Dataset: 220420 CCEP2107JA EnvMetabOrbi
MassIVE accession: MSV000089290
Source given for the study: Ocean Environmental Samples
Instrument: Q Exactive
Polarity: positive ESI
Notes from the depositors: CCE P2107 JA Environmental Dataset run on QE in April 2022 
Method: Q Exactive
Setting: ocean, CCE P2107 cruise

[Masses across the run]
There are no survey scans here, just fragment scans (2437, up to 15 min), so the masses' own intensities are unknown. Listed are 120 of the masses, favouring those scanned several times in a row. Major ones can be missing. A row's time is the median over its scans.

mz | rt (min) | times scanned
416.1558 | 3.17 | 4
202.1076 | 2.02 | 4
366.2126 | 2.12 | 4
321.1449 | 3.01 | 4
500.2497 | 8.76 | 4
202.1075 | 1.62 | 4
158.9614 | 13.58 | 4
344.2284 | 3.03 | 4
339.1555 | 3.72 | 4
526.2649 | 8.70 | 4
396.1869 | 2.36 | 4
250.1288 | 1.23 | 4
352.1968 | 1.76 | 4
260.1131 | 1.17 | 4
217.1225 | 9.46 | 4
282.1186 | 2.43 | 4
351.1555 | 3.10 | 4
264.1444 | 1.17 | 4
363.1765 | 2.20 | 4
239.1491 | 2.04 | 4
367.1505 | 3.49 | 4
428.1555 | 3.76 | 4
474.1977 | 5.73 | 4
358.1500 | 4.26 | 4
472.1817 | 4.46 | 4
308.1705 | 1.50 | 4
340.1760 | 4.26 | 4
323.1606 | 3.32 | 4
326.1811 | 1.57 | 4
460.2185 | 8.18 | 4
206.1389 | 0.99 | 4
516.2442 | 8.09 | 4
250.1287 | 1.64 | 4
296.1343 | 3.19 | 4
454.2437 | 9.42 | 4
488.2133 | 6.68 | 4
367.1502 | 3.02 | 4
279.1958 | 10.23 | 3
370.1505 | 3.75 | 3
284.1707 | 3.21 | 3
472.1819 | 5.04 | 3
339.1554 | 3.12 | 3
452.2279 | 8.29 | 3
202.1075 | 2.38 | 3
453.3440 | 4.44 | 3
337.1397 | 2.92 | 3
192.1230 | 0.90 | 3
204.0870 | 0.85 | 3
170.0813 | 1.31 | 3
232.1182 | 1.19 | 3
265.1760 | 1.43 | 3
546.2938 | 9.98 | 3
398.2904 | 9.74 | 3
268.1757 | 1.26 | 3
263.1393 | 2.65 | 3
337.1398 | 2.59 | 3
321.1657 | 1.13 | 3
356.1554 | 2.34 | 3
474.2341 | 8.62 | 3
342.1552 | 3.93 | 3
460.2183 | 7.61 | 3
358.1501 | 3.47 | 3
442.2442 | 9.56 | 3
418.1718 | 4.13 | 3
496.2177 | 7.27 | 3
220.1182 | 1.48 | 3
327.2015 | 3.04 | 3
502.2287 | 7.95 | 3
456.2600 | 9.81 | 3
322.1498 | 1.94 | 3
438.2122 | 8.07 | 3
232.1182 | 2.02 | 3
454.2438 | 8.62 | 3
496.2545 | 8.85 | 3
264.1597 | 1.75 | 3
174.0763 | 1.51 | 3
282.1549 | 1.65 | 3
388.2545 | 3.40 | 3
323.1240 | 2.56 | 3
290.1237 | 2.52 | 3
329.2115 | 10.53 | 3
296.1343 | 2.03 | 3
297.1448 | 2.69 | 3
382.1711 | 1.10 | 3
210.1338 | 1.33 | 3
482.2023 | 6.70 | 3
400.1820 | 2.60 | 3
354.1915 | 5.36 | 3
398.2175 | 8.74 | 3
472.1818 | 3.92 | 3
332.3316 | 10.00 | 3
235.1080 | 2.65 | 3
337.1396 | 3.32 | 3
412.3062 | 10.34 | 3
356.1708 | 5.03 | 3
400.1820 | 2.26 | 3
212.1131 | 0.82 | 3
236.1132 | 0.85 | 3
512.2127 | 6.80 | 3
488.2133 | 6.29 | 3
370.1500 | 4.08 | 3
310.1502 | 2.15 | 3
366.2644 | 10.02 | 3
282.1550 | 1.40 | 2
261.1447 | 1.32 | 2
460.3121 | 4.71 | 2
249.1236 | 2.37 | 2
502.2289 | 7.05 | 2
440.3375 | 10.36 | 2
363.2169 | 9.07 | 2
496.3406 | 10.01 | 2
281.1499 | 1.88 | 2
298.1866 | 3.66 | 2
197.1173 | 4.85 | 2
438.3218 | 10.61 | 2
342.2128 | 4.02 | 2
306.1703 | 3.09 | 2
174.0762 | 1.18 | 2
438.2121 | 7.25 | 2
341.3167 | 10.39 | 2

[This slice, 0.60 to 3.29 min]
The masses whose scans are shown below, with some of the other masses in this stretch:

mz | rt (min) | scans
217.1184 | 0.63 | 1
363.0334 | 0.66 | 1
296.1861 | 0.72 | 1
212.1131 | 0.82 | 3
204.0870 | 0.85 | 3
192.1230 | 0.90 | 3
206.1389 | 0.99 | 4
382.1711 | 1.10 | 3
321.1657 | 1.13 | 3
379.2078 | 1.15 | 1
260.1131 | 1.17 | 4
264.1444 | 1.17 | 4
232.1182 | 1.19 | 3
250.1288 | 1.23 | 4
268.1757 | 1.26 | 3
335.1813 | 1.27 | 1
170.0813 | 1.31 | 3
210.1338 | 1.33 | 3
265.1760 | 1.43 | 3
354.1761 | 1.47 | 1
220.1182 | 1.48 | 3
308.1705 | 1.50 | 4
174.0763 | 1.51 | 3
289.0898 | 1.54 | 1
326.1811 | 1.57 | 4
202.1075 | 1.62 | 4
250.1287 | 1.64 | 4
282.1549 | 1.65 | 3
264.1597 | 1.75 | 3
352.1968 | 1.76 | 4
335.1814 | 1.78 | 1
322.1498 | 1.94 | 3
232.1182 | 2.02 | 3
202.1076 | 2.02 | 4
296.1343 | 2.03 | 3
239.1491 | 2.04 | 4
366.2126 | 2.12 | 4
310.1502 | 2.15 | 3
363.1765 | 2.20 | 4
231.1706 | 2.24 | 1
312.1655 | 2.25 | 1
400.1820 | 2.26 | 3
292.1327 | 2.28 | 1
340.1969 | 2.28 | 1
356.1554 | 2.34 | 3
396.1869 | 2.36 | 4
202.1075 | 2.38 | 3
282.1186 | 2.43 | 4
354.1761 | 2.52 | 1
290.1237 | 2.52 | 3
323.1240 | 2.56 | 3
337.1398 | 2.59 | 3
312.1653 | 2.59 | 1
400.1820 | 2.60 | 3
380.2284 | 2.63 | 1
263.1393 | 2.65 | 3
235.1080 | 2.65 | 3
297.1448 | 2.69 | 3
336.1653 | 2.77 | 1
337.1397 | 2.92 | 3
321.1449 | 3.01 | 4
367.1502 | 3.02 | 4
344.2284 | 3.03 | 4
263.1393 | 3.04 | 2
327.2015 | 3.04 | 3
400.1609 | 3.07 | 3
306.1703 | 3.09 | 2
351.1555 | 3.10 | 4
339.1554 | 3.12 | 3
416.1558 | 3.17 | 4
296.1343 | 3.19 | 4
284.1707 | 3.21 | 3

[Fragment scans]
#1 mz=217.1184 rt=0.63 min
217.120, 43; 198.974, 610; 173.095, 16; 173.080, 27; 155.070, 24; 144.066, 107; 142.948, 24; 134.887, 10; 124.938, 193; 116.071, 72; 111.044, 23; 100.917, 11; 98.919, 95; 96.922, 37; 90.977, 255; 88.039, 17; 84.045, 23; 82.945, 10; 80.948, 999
Tentative composition C9H17N2O4+. This scan alone may not settle the call. Much of the strong signal is not assigned to this ion.

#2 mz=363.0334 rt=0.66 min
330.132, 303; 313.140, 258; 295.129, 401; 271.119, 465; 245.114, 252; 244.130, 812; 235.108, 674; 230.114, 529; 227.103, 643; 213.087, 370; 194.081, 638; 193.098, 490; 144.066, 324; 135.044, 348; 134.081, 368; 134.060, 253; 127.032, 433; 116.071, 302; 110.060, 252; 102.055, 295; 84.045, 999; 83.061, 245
Fragments with one fitting formula: 144.066 C6H10NO3+, 134.081 C5H12NO3+, 116.071 C5H10NO2+, 110.060 C6H8NO+, 102.055 C4H8NO2+, 84.045 C4H6NO+, 83.061 C4H7N2+. Often a marker: 84.045 (glutamate or glutamine fragment); isomers are possible.

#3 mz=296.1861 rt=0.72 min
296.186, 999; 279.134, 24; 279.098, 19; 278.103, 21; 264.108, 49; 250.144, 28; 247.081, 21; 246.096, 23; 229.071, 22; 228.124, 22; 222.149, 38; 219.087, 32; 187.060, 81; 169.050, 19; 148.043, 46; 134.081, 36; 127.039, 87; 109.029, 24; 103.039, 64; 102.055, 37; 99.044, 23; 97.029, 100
Losses from the precursor: C2H6O to 250.144, C5H8 to 228.124. Fragments with one fitting formula: 169.050 C8H9O4+, 134.081 C5H12NO3+, 127.039 C6H7O3+, 109.029 C6H5O2+, 103.039 C4H7O3+, 102.055 C4H8NO2+, 99.044 C5H7O2+, 97.029 C5H5O2+.

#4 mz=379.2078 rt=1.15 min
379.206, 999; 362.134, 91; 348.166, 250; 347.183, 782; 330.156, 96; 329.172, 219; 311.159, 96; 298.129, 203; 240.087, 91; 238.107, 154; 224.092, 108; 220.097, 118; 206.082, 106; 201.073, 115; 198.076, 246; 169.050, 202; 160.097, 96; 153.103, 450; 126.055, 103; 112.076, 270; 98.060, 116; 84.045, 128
Tentative composition C16H31N2O8+. Another ion of the same compound would help confirm this. Confidence 0.87.
Annotated peaks: 379.206 precursor; 348.166 C15H26NO8+ (CH5N lost); 347.183 C15H27N2O7+ (CH4O lost); 330.156 C15H24NO7+; 329.172 C15H25N2O6+; 298.129 C14H20NO6+; 206.082 C11H12NO3+; 198.076 C9H12NO4+; 169.050 C8H9O4+; 160.097 C7H14NO3+; 153.103 C8H13N2O+; 126.055 C6H8NO2+; 112.076 C6H10NO+; 98.060 C5H8NO+; 84.045 C4H6NO+

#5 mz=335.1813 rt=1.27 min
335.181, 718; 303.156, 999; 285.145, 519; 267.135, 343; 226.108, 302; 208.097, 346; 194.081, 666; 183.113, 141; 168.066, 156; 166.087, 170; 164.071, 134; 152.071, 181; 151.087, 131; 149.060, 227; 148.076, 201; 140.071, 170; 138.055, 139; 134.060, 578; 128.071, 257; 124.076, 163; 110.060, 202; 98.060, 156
The ion is C14H27N2O7+. Another ion of the same compound would help confirm this. Confidence 0.93.
Annotated peaks: 335.181 precursor; 285.145 C13H21N2O5+; 267.135 C13H19N2O4+; 226.108 C11H16NO4+; 208.097 C11H14NO3+; 183.113 C9H15N2O2+; 168.066 C8H10NO3+; 166.087 C9H12NO2+; 164.071 C9H10NO2+; 152.071 C8H10NO2+; 151.087 C8H11N2O+; 149.060 C9H9O2+; 148.076 C9H10NO+; 140.071 C7H10NO2+; 138.055 C7H8NO2+; 134.060 C8H8NO+; 128.071 C6H10NO2+; 124.076 C7H10NO+; 110.060 C6H8NO+; 98.060 C5H8NO+

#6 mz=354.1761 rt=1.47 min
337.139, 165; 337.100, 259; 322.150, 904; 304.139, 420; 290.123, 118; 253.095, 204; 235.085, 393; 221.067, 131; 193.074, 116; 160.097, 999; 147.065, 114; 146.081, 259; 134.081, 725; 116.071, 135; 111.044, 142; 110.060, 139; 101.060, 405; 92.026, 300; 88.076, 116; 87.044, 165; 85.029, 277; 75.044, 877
Losses from the precursor: CH4O to 322.150. Ranked ion formulas (unconfirmed): C14H28NO9+ 0.84. Assuming C14H28NO9+: peaks explained: 322.150 C13H24NO8+, 304.139 C13H22NO7+, 290.123 C12H20NO7+, 160.097 C7H14NO3+, 147.065 C6H11O4+, 111.044 C6H7O2+, 101.060 C5H9O2+, 87.044 C4H7O2+, 85.029 C4H5O2+, 75.044 C3H7O2+.

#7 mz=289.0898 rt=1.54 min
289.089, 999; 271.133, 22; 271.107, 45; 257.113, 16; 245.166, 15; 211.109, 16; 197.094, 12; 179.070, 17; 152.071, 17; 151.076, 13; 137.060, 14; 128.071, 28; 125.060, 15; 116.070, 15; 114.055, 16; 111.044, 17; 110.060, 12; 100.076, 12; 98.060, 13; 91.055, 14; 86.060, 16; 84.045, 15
Fragments with one fitting formula: 152.071 C8H10NO2+, 151.076 C9H11O2+, 137.060 C8H9O2+, 128.071 C6H10NO2+, 125.060 C7H9O2+, 116.070 C5H10NO2+, 114.055 C5H8NO2+, 111.044 C6H7O2+, 110.060 C6H8NO+, 100.076 C5H10NO+, 98.060 C5H8NO+, 91.055 C7H7+, 86.060 C4H8NO+, 84.045 C4H6NO+. Often a marker: 91.055 (benzyl or tropylium), 84.045 (glutamate or glutamine fragment); isomers are possible.

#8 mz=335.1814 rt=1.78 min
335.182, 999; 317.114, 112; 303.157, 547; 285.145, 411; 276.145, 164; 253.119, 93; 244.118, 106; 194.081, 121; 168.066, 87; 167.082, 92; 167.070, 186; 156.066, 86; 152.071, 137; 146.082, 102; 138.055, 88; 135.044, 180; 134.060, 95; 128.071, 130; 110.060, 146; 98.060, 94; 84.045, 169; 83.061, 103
Tentative composition C14H27N2O7+. Another ion of the same compound would help confirm this. Confidence 0.86.
Annotated peaks: 335.182 precursor; 285.145 C13H21N2O5+; 276.145 C12H22NO6+ (C2H5NO lost); 253.119 C12H17N2O4+; 244.118 C11H18NO5+ (C3H9NO2 lost); 168.066 C8H10NO3+; 167.082 C8H11N2O2+; 167.070 C9H11O3+; 156.066 C7H10NO3+; 152.071 C8H10NO2+; 146.082 C6H12NO3+; 138.055 C7H8NO2+; 135.044 C8H7O2+; 134.060 C8H8NO+; 128.071 C6H10NO2+; 110.060 C6H8NO+; 98.060 C5H8NO+; 84.045 C4H6NO+; 83.061 C4H7N2+

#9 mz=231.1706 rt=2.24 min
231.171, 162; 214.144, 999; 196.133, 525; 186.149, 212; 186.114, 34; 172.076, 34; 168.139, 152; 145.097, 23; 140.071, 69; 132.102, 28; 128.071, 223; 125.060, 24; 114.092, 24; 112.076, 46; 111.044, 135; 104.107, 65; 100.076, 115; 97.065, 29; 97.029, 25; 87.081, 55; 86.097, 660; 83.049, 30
C11H23N2O3+; most likely C11H22N2O3 as [M+H]+. No structure assigned. Confidence 0.72.
Structure candidates for C11H22N2O3 [M+H]+, most likely first: NC(=O)CCCCC(=O)NCCCCCO (in silico) (14%); not listed (86%)
Annotated peaks: 231.171 precursor; 214.144 C11H20NO3+ (NH3 lost); 196.133 C11H18NO2+ (H2O + NH3 lost); 186.149 C10H20NO2+ (CH3NO lost); 168.139 C10H18NO+ (CH5NO2 lost); 128.071 C6H10NO2+; 112.076 C6H10NO+; 111.044 C6H7O2+; 104.107 C5H14NO+; 100.076 C5H10NO+; 87.081 C5H11O+; 86.097 C5H12N+

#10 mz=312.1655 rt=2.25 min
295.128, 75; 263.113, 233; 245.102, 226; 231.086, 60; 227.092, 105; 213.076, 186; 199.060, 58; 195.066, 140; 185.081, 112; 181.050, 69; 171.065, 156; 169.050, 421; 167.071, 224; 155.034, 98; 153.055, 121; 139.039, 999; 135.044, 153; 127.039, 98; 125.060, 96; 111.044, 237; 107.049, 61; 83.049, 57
C12H26NO8+; most likely C12H22O8 as [M+NH4]+. No structure assigned. Confidence 0.91.
Annotated peaks: 263.113 C11H19O7+; 245.102 C11H17O6+; 231.086 C10H15O6+; 227.092 C11H15O5+; 213.076 C10H13O5+; 199.060 C9H11O5+; 195.066 C10H11O4+; 185.081 C9H13O4+; 181.050 C9H9O4+; 171.065 C8H11O4+; 169.050 C8H9O4+; 167.071 C9H11O3+; 155.034 C7H7O4+; 153.055 C8H9O3+; 139.039 C7H7O3+; 135.044 C8H7O2+; 127.039 C6H7O3+; 125.060 C7H9O2+; 111.044 C6H7O2+; 107.049 C7H7O+; 83.049 C5H7O+

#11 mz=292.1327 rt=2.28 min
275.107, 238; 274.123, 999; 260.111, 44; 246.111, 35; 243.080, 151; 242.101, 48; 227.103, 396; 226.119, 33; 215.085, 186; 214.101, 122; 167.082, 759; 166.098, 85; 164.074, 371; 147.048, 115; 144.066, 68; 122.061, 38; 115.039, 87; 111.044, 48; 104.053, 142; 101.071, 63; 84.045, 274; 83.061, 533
C11H22N3O4S+; most likely C11H21N3O4S as [M+H]+. No structure assigned. Confidence 0.98.
Structure candidates for C11H21N3O4S [M+H]+, most likely first: COC(=O)C(CCSC)NC(=O)C(N)CCC(N)=O (in silico) (10%); not listed (90%)
Annotated peaks: 275.107 C11H19N2O4S+ (NH3 lost); 274.123 C11H20N3O3S+ (H2O lost); 243.080 C10H15N2O3S+; 227.103 C10H15N2O4+; 215.085 C9H15N2O2S+ (C2H7NO2 lost); 214.101 C9H16N3OS+ (C2H6O3 lost); 167.082 C8H11N2O2+; 166.098 C8H12N3O+; 164.074 C6H14NO2S+; 147.048 C6H11O2S+; 144.066 C6H10NO3+; 115.039 C5H7O3+; 111.044 C6H7O2+; 104.053 C4H10NS+; 101.071 C4H9N2O+; 84.045 C4H6NO+; 83.061 C4H7N2+

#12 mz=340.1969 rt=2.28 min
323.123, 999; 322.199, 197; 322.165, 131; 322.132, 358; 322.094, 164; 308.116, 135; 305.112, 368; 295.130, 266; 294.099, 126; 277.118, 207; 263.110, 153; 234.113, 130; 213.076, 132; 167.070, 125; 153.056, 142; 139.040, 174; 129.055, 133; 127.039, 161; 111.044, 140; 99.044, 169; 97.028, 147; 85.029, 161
Tentative composition C14H30NO8+. The call may need more than this one scan.

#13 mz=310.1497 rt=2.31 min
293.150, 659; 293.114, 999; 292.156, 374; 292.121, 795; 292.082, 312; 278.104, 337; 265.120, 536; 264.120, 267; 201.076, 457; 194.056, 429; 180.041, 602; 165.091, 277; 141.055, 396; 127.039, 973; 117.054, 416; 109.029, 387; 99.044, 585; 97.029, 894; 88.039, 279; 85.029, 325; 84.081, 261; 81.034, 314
The ion is C12H24NO8+. This scan alone may not settle the call. Confidence 0.95.
Annotated peaks: 201.076 C9H13O5+; 165.091 C10H13O2+; 141.055 C7H9O3+; 127.039 C6H7O3+; 117.054 C5H9O3+; 109.029 C6H5O2+; 99.044 C5H7O2+; 97.029 C5H5O2+; 85.029 C4H5O2+; 81.034 C5H5O+

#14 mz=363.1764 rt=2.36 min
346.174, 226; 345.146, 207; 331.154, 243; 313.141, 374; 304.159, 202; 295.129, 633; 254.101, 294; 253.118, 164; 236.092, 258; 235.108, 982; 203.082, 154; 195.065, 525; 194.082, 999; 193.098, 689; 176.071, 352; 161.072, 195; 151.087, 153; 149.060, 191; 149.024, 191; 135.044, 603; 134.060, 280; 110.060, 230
C15H27N2O8+; most likely C15H26N2O8 as [M+H]+. No structure assigned. Confidence 0.86.
Structure candidates for C15H26N2O8 [M+H]+, most likely first: COC(=O)C1(OC)CC(O)C(NC(C)=O)C(C(NC(C)=O)C(C)O)O1 (in silico) (13%); not listed (87%)
Annotated peaks: 346.174 C15H26N2O7+•; 313.141 C14H21N2O6+; 295.129 C14H19N2O5+; 253.118 C12H17N2O4+; 236.092 C12H14NO4+; 235.108 C12H15N2O3+; 195.065 C10H11O4+; 194.082 C10H12NO3+; 193.098 C10H13N2O2+; 176.071 C10H10NO2+; 161.072 C9H9N2O+; 151.087 C8H11N2O+; 149.060 C9H9O2+; 149.024 C8H5O3+; 135.044 C8H7O2+; 134.060 C8H8NO+; 110.060 C6H8NO+

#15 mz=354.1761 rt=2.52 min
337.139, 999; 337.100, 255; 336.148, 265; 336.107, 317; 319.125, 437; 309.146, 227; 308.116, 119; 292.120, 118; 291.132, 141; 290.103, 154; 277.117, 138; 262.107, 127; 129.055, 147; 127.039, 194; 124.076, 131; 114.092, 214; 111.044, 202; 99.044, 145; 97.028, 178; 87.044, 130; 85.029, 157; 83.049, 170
Fragments with one fitting formula: 129.055 C6H9O3+, 127.039 C6H7O3+, 124.076 C7H10NO+, 114.092 C6H12NO+, 111.044 C6H7O2+, 99.044 C5H7O2+, 97.028 C5H5O2+, 87.044 C4H7O2+, 85.029 C4H5O2+, 83.049 C5H7O+.

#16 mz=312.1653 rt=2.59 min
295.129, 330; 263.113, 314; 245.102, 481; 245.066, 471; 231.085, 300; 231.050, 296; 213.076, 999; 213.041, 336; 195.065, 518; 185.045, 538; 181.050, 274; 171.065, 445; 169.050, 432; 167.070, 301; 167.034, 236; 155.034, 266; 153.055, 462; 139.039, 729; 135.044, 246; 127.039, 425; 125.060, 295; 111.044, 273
C12H26NO8+; most likely C12H22O8 as [M+NH4]+. No structure assigned. Confidence 0.88.
Annotated peaks: 263.113 C11H19O7+; 245.102 C11H17O6+; 213.076 C10H13O5+; 195.065 C10H11O4+; 181.050 C9H9O4+; 171.065 C8H11O4+; 169.050 C8H9O4+; 167.070 C9H11O3+; 167.034 C8H7O4+; 155.034 C7H7O4+; 153.055 C8H9O3+; 139.039 C7H7O3+; 135.044 C8H7O2+; 127.039 C6H7O3+; 125.060 C7H9O2+; 111.044 C6H7O2+

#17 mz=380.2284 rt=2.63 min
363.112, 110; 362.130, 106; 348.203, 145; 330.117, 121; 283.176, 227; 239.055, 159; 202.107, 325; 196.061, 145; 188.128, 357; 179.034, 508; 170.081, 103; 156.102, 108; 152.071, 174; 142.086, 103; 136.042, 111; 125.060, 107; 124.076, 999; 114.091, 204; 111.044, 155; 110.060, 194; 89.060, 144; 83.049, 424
C17H34NO8+; most likely C17H33NO8 as [M+H]+. No structure assigned. Confidence 0.72.
Annotated peaks: 348.203 C16H30NO7+ (CH4O lost); 283.176 C12H27O7+ (C5H7NO lost); 202.107 C9H16NO4+; 196.061 C9H10NO4+; 188.128 C9H18NO3+; 179.034 C9H7O4+; 170.081 C8H12NO3+; 156.102 C8H14NO2+; 152.071 C8H10NO2+; 142.086 C7H12NO2+; 125.060 C7H9O2+; 124.076 C7H10NO+; 114.091 C6H12NO+; 111.044 C6H7O2+; 110.060 C6H8NO+; 89.060 C4H9O2+; 83.049 C5H7O+

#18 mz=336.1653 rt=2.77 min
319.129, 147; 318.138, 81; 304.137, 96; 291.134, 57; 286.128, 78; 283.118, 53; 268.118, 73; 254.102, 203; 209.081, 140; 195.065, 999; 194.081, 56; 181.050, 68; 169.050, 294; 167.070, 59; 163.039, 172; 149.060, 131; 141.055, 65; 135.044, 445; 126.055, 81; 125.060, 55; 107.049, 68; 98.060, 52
Reads as calcium adduct ion (CaC9H29N4O5Na+). Confidence 0.53.

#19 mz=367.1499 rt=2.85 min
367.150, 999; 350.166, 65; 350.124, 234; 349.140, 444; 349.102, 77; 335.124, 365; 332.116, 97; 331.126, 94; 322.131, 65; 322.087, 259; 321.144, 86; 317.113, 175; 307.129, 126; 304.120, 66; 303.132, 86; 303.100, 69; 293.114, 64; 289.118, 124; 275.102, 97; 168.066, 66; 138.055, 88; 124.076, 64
Tentative composition C17H23N2O7+. Confidence 0.78.
Annotated peaks: 367.150 precursor; 350.124 C17H20NO7+ (NH3 lost); 349.140 C17H21N2O6+ (H2O lost); 335.124 C16H19N2O6+ (CH4O lost); 321.144 C16H21N2O5+ (CH2O2 lost); 317.113 C16H17N2O5+; 307.129 C15H19N2O5+ (C2H4O2 lost); 303.132 C13H21NO7+•; 293.114 C14H17N2O5+ (C3H6O2 lost); 289.118 C15H17N2O4+ (C2H6O3 lost); 168.066 C8H10NO3+; 138.055 C7H8NO2+; 124.076 C7H10NO+

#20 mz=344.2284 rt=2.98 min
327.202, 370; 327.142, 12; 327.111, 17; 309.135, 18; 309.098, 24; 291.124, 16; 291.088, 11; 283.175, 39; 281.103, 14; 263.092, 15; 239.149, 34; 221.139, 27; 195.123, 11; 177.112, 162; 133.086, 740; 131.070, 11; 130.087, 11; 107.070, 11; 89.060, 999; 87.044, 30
[M+NH4]+ of C14H30O8: heptaethylene glycol, OCCOCCOCCOCCOCCOCCOCCO. Confidence 0.96. Class: Organooxygen compounds.
Structure candidates for C14H30O8 [M+NH4]+, most likely first: heptaethylene glycol, OCCOCCOCCOCCOCCOCCOCCO (96%); not listed (4%)
Annotated peaks: 327.202 C14H31O8+ (NH3 lost); 177.112 C8H17O4+; 133.086 C6H13O3+; 89.060 C4H9O2+

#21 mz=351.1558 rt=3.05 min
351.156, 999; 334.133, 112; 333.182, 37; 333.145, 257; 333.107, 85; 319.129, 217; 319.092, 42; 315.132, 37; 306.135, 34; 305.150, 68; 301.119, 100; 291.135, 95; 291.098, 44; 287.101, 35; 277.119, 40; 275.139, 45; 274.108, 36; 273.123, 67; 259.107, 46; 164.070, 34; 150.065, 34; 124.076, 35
Tentative composition C17H23N2O6+. Confidence 0.85.
Annotated peaks: 351.156 precursor; 333.145 C17H21N2O5+ (H2O lost); 319.129 C16H19N2O5+ (CH4O lost); 305.150 C16H21N2O4+ (CH2O2 lost); 301.119 C16H17N2O4+; 291.135 C15H19N2O4+ (C2H4O2 lost); 291.098 C14H15N2O5+ (C3H8O lost); 277.119 C14H17N2O4+ (C3H6O2 lost); 275.139 C15H19N2O3+ (C2H4O3 lost); 274.108 C15H16NO4+ (C2H7NO2 lost); 273.123 C15H17N2O3+ (C2H6O3 lost); 259.107 C14H15N2O3+ (C3H8O3 lost); 164.070 C9H10NO2+; 124.076 C7H10NO+

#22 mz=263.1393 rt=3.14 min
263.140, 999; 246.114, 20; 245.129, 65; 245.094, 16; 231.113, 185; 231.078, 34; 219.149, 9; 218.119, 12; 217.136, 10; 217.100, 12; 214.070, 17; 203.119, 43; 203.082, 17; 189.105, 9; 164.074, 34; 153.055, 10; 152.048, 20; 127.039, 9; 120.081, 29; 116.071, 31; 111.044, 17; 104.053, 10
C14H19N2O3+; most likely C14H18N2O3 as [M+H]+. No structure assigned. Confidence 0.80.
Annotated peaks: 263.140 precursor; 245.129 C14H17N2O2+ (H2O lost); 231.113 C13H15N2O2+ (CH4O lost); 219.149 C13H19N2O+ (CO2 lost); 203.119 C12H15N2O+ (C2H4O2 lost); 203.082 C11H11N2O2+ (C3H8O lost); 153.055 C8H9O3+; 152.048 C8H8O3+•; 127.039 C6H7O3+; 120.081 C8H10N+; 116.071 C5H10NO2+; 111.044 C6H7O2+

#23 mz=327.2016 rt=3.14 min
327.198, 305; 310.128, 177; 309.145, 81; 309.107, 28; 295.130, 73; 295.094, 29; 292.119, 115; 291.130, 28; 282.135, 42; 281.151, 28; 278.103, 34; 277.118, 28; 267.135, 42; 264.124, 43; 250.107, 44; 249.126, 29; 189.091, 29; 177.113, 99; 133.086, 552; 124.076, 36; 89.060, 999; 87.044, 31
Comes out with scan 20, and together they fit one molecule, C14H30O8, as [M+NH4]+ there and [M+H]+ here. Tentatively heptaethylene glycol, OCCOCCOCCOCCOCCOCCOCCO or a related isomer (C14H30O8, [M+H]+). Confidence 0.66.
Structure candidates for C14H30O8 [M+H]+, most likely first: heptaethylene glycol, OCCOCCOCCOCCOCCOCCOCCO (13%); not listed (87%)
Annotated peaks: 327.198 precursor; 177.113 C8H17O4+; 133.086 C6H13O3+; 89.060 C4H9O2+

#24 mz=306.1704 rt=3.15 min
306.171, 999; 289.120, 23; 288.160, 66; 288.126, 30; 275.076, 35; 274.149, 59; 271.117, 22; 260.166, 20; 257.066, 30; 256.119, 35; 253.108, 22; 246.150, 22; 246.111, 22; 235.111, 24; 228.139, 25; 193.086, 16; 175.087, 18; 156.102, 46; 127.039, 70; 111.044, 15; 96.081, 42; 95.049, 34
Tentative composition C17H24NO4+.

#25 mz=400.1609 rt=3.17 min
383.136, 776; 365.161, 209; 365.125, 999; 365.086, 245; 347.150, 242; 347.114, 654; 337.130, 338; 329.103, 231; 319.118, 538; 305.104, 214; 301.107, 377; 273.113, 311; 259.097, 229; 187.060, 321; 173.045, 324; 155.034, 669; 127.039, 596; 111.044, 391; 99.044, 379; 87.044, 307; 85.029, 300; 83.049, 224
C18H26NO9+; most likely C18H22O9 as [M+NH4]+. No structure assigned. Confidence 0.99.
Annotated peaks: 347.114 C18H19O7+ (2 H2O + NH3 lost); 329.103 C18H17O6+; 319.118 C17H19O6+; 301.107 C17H17O5+; 273.113 C16H17O4+; 259.097 C15H15O4+; 187.060 C8H11O5+; 173.045 C7H9O5+; 155.034 C7H7O4+; 127.039 C6H7O3+; 111.044 C6H7O2+; 99.044 C5H7O2+; 87.044 C4H7O2+; 85.029 C4H5O2+; 83.049 C5H7O+

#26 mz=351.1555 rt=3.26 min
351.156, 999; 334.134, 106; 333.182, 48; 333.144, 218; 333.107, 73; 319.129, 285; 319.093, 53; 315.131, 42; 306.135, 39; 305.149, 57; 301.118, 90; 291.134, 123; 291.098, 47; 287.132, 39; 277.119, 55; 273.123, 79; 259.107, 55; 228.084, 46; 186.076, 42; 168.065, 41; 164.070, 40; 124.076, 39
Tentative composition C17H23N2O6+. Confidence 0.90.
Annotated peaks: 351.156 precursor; 333.144 C17H21N2O5+ (H2O lost); 319.129 C16H19N2O5+ (CH4O lost); 305.149 C16H21N2O4+ (CH2O2 lost); 301.118 C16H17N2O4+; 291.134 C15H19N2O4+ (C2H4O2 lost); 291.098 C14H15N2O5+ (C3H8O lost); 277.119 C14H17N2O4+ (C3H6O2 lost); 273.123 C15H17N2O3+ (C2H6O3 lost); 259.107 C14H15N2O3+ (C3H8O3 lost); 186.076 C8H12NO4+; 168.065 C8H10NO3+; 164.070 C9H10NO2+; 124.076 C7H10NO+

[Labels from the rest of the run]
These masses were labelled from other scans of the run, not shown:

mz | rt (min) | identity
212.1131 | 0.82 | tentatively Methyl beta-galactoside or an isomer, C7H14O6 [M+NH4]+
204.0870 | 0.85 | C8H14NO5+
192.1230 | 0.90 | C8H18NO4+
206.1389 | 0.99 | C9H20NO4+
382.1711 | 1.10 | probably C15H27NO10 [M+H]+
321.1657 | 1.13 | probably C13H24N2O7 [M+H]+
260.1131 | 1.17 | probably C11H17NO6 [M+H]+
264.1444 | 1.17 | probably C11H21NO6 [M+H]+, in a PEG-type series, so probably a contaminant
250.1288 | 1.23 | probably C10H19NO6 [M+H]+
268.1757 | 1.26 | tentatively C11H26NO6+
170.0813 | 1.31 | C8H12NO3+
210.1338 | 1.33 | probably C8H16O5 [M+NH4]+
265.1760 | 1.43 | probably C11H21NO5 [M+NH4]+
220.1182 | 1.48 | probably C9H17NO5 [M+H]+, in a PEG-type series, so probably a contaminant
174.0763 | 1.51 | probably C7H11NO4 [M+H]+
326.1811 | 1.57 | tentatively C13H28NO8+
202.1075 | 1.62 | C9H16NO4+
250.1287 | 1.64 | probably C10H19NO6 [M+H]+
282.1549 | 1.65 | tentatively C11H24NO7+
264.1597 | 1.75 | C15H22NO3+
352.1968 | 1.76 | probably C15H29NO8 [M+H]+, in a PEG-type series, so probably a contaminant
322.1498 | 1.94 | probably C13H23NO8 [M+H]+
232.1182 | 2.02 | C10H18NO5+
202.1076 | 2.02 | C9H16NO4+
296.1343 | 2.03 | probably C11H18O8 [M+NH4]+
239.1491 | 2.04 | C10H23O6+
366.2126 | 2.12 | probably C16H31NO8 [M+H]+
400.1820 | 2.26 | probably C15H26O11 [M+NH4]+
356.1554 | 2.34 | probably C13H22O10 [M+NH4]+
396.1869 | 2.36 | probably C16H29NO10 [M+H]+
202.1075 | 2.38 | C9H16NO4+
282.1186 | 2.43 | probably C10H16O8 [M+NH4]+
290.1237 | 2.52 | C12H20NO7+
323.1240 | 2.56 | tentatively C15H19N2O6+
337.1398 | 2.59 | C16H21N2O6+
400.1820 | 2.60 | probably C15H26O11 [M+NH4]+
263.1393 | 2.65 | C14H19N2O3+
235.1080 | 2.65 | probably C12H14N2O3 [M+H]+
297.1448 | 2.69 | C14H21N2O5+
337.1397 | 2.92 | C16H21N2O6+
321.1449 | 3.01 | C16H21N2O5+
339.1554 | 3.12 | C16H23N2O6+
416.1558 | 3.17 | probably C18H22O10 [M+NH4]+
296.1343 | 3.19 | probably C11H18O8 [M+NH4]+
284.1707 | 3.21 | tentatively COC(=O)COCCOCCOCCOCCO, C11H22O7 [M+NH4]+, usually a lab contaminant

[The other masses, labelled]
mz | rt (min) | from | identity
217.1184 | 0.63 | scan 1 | tentatively C9H17N2O4+ (the spectrum may be mixed)
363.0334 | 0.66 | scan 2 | unlabelled
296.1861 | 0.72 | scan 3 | unlabelled
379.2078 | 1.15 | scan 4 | tentatively C16H31N2O8+
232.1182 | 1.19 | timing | probably [M+H-H2O]+ of the molecule that gives 250.1288 (C10H19NO6)
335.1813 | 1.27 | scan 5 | probably C14H27N2O7+
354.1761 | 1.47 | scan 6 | unlabelled
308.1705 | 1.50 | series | probably a PEG-type polymer or detergent, one of a series 44.026 Da apart in neutral mass
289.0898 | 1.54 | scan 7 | unlabelled
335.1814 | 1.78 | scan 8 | tentatively C14H27N2O7+
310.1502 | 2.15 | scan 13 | probably C12H24NO8+
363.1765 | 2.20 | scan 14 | probably C15H26N2O8 [M+H]+
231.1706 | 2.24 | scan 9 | probably C11H22N2O3 [M+H]+
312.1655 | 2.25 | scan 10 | probably C12H22O8 [M+NH4]+
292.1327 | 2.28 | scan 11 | probably C11H21N3O4S [M+H]+
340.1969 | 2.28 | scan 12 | tentatively C14H30NO8+
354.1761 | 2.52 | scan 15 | unlabelled
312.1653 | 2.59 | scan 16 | probably C12H22O8 [M+NH4]+
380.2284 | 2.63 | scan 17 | probably C17H33NO8 [M+H]+
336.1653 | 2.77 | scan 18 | probably a calcium adduct ion
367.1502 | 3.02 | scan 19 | tentatively C17H23N2O7+
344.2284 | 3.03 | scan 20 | heptaethylene glycol, C14H30O8 [M+NH4]+, usually a lab contaminant
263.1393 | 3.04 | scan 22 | probably C14H18N2O3 [M+H]+
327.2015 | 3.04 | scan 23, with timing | probably [M+H]+ of the molecule that gives 344.2284 (heptaethylene glycol), usually a lab contaminant
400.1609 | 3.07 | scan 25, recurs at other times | probably C18H22O9 [M+NH4]+ (perhaps background, or a peak's tail)
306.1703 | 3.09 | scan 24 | tentatively C17H24NO4+
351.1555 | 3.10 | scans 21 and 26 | tentatively C17H23N2O6+

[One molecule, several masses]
- At 1.23 min, 2 masses probably come from one molecule, C10H19NO6: 250.1288 [M+H]+ and 232.1182 [M+H-H2O]+.
- At 3.03 min, 2 masses probably come from one molecule, heptaethylene glycol (C14H30O8), usually a lab contaminant: 344.2284 [M+NH4]+ and 327.2015 [M+H]+.